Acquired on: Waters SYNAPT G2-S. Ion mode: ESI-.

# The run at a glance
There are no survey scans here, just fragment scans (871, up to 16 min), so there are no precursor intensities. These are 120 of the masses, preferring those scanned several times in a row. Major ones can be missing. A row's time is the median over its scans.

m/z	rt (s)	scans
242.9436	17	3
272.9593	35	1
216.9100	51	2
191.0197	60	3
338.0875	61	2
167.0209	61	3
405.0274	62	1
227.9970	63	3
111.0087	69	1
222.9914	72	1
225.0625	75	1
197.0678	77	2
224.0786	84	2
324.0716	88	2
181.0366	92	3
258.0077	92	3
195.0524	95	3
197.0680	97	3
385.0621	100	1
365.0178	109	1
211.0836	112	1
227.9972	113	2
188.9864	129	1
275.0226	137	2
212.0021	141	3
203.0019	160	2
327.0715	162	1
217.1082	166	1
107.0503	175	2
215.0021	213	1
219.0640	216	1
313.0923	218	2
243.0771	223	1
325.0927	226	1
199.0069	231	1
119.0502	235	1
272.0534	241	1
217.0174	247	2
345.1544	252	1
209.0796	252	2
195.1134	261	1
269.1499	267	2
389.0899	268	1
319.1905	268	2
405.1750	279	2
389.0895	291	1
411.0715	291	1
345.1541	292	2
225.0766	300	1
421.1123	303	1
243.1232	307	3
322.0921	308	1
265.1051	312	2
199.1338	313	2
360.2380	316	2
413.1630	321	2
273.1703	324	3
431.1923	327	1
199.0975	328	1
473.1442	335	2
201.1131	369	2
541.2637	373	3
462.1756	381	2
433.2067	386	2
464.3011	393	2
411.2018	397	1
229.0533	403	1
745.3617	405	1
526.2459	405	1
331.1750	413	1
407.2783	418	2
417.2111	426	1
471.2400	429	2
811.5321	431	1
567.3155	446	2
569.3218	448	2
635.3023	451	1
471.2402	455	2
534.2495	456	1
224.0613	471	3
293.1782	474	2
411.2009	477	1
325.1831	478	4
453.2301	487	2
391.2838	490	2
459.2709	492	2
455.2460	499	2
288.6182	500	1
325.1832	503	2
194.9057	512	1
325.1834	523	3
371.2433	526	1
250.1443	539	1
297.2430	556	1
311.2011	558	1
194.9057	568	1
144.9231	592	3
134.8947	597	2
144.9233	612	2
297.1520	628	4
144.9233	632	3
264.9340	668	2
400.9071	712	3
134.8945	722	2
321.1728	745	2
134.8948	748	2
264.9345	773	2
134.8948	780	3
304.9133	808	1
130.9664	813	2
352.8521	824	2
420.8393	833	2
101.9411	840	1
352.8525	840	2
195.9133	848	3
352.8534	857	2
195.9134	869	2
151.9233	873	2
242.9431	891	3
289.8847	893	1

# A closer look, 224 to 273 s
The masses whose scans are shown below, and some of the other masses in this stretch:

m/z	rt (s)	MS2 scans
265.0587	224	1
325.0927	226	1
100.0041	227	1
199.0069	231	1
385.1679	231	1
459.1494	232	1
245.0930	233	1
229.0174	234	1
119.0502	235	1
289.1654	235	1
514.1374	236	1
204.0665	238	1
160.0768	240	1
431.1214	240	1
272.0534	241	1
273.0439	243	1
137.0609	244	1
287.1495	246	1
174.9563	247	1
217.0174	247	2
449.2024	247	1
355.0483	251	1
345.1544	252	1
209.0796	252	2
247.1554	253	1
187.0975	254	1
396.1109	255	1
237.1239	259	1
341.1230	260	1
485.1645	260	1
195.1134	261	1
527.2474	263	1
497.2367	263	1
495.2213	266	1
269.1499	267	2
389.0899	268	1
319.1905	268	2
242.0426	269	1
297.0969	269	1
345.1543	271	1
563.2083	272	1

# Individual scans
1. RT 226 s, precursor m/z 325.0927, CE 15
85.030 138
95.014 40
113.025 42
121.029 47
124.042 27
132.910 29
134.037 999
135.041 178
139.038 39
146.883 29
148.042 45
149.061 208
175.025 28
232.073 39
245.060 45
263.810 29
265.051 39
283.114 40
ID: Ion C15H17O8-, likely [M-H]- of C15H18O8; structure open. Likely class: Organooxygen compounds.
Possible structures for C15H18O8 [M-H]- (probability): 4-vinylguaiacol glucuronide, C=Cc1ccc(OC2OC(C(=O)O)C(O)C(O)C2O)c(OC)c1 0.45; other 0.55
Annotated peaks: 85.030 = C4H5O2-; 95.014 = C5H3O2-; 113.025 = C5H5O3-; 121.029 = C7H5O2-; 149.061 = C9H9O2-

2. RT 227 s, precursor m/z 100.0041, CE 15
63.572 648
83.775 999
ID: Tentative composition C3H2NO3-. This scan alone may not settle the call. Some main peaks are unassigned, so the spectrum may be mixed.

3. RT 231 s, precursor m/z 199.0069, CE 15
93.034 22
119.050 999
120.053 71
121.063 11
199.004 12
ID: Ion C8H7O4S-, likely [M-H]- of C8H8O4S; structure open.
Possible structures for C8H8O4S [M-H]- (probability): 4-vinylphenol sulfate, C=Cc1ccc(OS(=O)(=O)O)cc1 0.21; other 0.79
Annotated peaks: 119.050 = C8H7O- (SO3 lost)

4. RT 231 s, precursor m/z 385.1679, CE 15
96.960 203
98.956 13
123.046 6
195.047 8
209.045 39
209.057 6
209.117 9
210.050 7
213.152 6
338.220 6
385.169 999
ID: Ion C19H29O6S-, likely [M-H]- of C19H30O6S; structure open. Likely class: Steroids and steroid derivatives. This scan alone may not settle the call.
Possible structures for C19H30O6S [M-H]- (probability): CC12CCC(OS(=O)(=O)O)CC1=CCC1C2CCC2(C)C(O)C(O)CC12 0.09; CC12CCC3C(CCC4C(O)C(OS(=O)(=O)O)CCC43C)C1CCC2=O 0.07; 11-beta-Hydroxyandrosterone-3-sulfate, CC12CC(O)C3C(CCC4CC(OS(=O)(=O)O)CCC43C)C1CCC2=O 0.07; CC12CCC(O)CC1=CC(O)C1C2CCC2(C)C(OS(=O)(=O)O)CCC12 0.03; other 0.74
Annotated peaks: 96.960 = HO4S-; 209.045 = C10H9O5-; 209.117 = C12H17O3-; 385.169 = precursor

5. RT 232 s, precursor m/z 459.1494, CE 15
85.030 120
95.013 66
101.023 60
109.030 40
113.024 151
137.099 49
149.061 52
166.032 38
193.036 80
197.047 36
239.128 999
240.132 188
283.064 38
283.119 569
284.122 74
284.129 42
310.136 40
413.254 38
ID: Tentative composition C20H27O12-. This scan alone may not settle the call.
Annotated peaks: 85.030 = C4H5O2-; 95.013 = C5H3O2-; 101.023 = C4H5O3-; 109.030 = C6H5O2-; 113.024 = C5H5O3-; 149.061 = C9H9O2-; 193.036 = C6H9O7-; 239.128 = C13H19O4-; 283.119 = C14H19O6-

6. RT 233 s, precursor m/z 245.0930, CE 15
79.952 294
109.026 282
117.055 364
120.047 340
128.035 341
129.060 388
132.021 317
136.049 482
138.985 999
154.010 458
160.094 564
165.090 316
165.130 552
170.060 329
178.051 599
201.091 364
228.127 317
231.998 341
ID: Tentative composition C13H13N2O3-. This scan alone may not settle the call. Some main peaks are unassigned, so the spectrum may be mixed.

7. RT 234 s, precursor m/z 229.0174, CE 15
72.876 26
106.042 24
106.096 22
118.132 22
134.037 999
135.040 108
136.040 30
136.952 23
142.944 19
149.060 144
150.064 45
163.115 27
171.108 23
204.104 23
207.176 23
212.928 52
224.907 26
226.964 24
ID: Ion C9H9O5S-, likely [M-H]- of C9H10O5S; structure open. This scan alone may not settle the call.
Possible structures for C9H10O5S [M-H]- (probability): CC=Cc1cc(O)cc(OS(=O)(=O)O)c1 (in silico) 0.13; other 0.87
Annotated peaks: 149.060 = C9H9O2- (SO3 lost)

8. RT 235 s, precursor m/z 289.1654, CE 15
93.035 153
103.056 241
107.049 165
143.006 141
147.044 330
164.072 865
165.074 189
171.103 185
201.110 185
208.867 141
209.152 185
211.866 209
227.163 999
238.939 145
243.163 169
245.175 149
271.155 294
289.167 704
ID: Tentative composition C14H25O6-. Some main peaks are unassigned, so the spectrum may be mixed.

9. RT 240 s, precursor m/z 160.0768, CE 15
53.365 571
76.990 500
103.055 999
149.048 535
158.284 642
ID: Ion C10H10NO-, likely [M-H]- of C10H11NO; structure open. Some main peaks are unassigned, so the spectrum may be mixed.

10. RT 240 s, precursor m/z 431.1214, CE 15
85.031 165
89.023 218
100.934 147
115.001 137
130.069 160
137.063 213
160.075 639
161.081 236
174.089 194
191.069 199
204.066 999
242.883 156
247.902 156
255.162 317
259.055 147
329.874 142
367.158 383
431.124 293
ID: Formula candidates: C20H23N4O3S2- 0.08. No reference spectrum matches.

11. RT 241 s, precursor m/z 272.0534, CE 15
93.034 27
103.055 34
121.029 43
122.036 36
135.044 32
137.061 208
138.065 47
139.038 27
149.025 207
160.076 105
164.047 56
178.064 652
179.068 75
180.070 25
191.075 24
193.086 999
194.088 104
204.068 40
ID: Tentative composition C12H11NNaO5-. This ion alone may not settle the call.
Annotated peaks: 121.029 = C7H5O2-; 137.061 = C8H9O2-; 149.025 = C8H5O3-; 160.076 = C10H10NO-; 164.047 = C10H7NNa-; 204.068 = C11H10NO3- (CHNaO2 lost)

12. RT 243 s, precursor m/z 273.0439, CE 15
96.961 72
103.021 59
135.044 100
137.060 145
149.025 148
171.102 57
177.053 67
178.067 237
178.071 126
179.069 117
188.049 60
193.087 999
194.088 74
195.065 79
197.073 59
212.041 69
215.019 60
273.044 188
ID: Tentative composition C11H13O6S-. This scan alone may not settle the call.
Annotated peaks: 96.961 = HO4S-; 135.044 = C8H7O2-; 137.060 = C8H9O2-; 149.025 = C8H5O3-; 193.087 = C11H13O3- (SO3 lost); 195.065 = C10H11O4- (CH2O2S lost); 273.044 = precursor

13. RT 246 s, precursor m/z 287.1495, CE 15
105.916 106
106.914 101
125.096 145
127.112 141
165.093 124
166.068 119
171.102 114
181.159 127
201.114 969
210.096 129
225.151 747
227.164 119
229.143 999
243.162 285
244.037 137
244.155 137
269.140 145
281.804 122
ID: Tentative composition C14H23O6-.
Annotated peaks: 125.096 = C8H13O-; 127.112 = C8H15O-; 171.102 = C9H15O3-; 181.159 = C12H21O-; 201.114 = C10H17O4- (C4H6O2 lost); 225.151 = C13H21O3- (CH2O3 lost); 229.143 = C12H21O4- (C2H2O2 lost); 243.162 = C13H23O4- (CO2 lost); 269.140 = C14H21O5- (H2O lost)

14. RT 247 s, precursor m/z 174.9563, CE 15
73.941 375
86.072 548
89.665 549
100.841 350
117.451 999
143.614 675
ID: Reads as inorganic or metal-containing ion. This scan alone may not settle the call. The spectrum may be mixed.

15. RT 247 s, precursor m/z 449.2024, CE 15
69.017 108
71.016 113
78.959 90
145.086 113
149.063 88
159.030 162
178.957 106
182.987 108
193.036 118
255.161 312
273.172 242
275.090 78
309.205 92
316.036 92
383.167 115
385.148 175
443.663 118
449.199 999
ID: Losses from the precursor: C6H8O6 to 273.172. No confident formula. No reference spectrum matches.

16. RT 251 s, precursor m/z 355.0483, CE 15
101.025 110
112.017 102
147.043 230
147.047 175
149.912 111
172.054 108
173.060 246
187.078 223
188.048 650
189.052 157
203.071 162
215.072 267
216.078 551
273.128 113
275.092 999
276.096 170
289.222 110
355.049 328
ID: Tentative composition C15H15O8S-. This ion alone may not settle the call.
Annotated peaks: 101.025 = C4H5O3-; 173.060 = C11H9O2-; 187.078 = C12H11O2-; 203.071 = C12H11O3-; 215.072 = C13H11O3-; 275.092 = C15H15O5- (SO3 lost); 355.049 = precursor

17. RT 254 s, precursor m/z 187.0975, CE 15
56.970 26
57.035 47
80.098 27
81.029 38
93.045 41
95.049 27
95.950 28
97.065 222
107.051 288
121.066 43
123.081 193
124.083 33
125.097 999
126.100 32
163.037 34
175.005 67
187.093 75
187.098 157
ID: Likely Azelaic acid, O=C(O)CCCCCCCC(=O)O (C9H16O4, [M-H]-). Likely class: Fatty Acyls.
Possible structures for C9H16O4 [M-H]- (probability): Azelaic acid, O=C(O)CCCCCCCC(=O)O 0.85; other 0.15
Annotated peaks: 57.035 = C3H5O-; 97.065 = C6H9O- (C3H6O3 lost); 107.051 = C7H7O-; 121.066 = C8H9O-; 123.081 = C8H11O- (CH2O2 + H2O lost); 125.097 = C8H13O- (CH2O3 lost); 187.098 = precursor

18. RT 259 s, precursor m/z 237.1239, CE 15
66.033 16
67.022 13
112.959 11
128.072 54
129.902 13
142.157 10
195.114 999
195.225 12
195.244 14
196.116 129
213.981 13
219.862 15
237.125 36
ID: Ion C12H17N2O3-, likely [M-H]- of C12H18N2O3; structure open. This scan alone may not settle the call.
Annotated peaks: 128.072 = C6H10NO2-; 195.114 = C10H15N2O2- (C2H2O lost); 237.125 = precursor

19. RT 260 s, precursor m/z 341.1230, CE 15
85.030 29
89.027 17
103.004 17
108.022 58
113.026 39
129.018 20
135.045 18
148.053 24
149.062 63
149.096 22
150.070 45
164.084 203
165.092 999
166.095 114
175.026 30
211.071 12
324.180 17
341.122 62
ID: Tentative composition C16H21O8-.
Annotated peaks: 149.062 = C9H9O2-; 165.092 = C10H13O2-; 341.122 = precursor

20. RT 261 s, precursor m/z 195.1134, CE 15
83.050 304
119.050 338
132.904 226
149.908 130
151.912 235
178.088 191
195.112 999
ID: Tentative composition C10H15N2O2-.
Annotated peaks: 83.050 = C5H7O-; 119.050 = C8H7O- (C2H8N2O lost); 178.088 = C10H12NO2- (NH3 lost); 195.112 = precursor

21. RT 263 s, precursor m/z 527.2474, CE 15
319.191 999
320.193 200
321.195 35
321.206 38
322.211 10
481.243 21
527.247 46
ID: Formula candidates: C21H39N2O13- 0.08. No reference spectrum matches.

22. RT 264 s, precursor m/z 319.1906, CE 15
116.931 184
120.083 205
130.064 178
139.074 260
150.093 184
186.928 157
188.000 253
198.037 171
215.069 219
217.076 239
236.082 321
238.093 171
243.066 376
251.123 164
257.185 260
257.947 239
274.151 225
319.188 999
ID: Tentative composition C19H27O4-. This scan alone may not settle the call. Some main peaks are unassigned, so the spectrum may be mixed.

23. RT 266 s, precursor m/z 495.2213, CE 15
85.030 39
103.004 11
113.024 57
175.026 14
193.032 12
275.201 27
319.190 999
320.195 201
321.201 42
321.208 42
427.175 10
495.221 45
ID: Ion C25H35O10-, likely [M-H]- of C25H36O10; structure open.
Annotated peaks: 113.024 = C5H5O3-; 319.190 = C19H27O4-; 321.208 = C19H29O4-; 495.221 = precursor

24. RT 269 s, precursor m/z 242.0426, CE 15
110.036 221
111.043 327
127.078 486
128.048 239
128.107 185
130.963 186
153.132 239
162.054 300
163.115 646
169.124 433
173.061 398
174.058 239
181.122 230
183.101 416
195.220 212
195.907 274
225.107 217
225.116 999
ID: Tentative composition C11H9NNaO4-. This ion alone may not settle the call. Some main peaks are unassigned, so the spectrum may be mixed.

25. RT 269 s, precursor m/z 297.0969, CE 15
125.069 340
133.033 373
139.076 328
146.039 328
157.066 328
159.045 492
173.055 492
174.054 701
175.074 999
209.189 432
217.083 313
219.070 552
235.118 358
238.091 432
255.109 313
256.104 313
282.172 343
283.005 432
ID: Tentative composition C14H17O7-. Some main peaks are unassigned, so the spectrum may be mixed.

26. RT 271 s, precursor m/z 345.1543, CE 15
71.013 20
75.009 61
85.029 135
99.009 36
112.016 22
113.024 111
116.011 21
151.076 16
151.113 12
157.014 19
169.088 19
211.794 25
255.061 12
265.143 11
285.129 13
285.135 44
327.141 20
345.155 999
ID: Tentative composition C16H25O8-.
Annotated peaks: 71.013 = C3H3O2-; 75.009 = C2H3O3-; 85.029 = C4H5O2-; 99.009 = C4H3O3-; 113.024 = C5H5O3-; 151.076 = C9H11O2-; 151.113 = C10H15O-; 157.014 = C6H5O5-; 169.088 = C9H13O3-; 265.143 = C15H21O4- (CH4O4 lost); 285.135 = C14H21O6- (C2H4O2 lost); 345.155 = precursor

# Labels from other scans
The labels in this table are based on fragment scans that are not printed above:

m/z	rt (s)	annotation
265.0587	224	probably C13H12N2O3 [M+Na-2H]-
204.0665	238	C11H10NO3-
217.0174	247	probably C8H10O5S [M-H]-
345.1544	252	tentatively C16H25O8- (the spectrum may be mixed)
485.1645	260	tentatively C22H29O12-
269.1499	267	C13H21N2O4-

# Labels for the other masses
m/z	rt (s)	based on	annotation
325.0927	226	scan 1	probably C15H18O8 [M-H]-
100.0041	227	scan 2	tentatively C3H2NO3- (the spectrum may be mixed)
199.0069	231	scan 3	probably C8H8O4S [M-H]-
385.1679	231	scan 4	probably C19H30O6S [M-H]-
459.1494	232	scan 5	tentatively C20H27O12-
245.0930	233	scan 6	tentatively C13H13N2O3- (the spectrum may be mixed)
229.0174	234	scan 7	probably C9H10O5S [M-H]-
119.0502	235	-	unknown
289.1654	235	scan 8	tentatively C14H25O6- (the spectrum may be mixed)
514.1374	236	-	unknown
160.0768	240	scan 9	probably C10H11NO [M-H]- (the spectrum may be mixed)
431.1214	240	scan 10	unknown
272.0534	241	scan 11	tentatively C12H11NNaO5-
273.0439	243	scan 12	tentatively C11H13O6S-
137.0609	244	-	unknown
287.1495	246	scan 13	tentatively C14H23O6-
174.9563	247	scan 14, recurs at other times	probably an inorganic or metal-containing ion (perhaps background, or a peak's tail)
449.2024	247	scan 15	unknown
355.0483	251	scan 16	tentatively C15H15O8S-
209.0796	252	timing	probably [M+Na-2H]- of the molecule that gives 187.0975 (likely Azelaic acid)
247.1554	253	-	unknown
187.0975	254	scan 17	likely Azelaic acid, C9H16O4 [M-H]-
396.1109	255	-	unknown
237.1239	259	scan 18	probably C12H18N2O3 [M-H]-
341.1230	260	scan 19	tentatively C16H21O8-
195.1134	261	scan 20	tentatively C10H15N2O2-
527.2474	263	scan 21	unknown
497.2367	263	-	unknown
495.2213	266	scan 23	probably C25H36O10 [M-H]-
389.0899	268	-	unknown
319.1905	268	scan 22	tentatively C19H27O4- (the spectrum may be mixed)
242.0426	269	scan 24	tentatively C11H9NNaO4- (the spectrum may be mixed)
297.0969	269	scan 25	tentatively C14H17O7- (the spectrum may be mixed)
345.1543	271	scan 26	tentatively C16H25O8-
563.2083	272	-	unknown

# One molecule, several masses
- At 254 s, 2 masses probably come from one molecule, likely Azelaic acid (C9H16O4): 187.0975 [M-H]- and 209.0796 [M+Na-2H]-.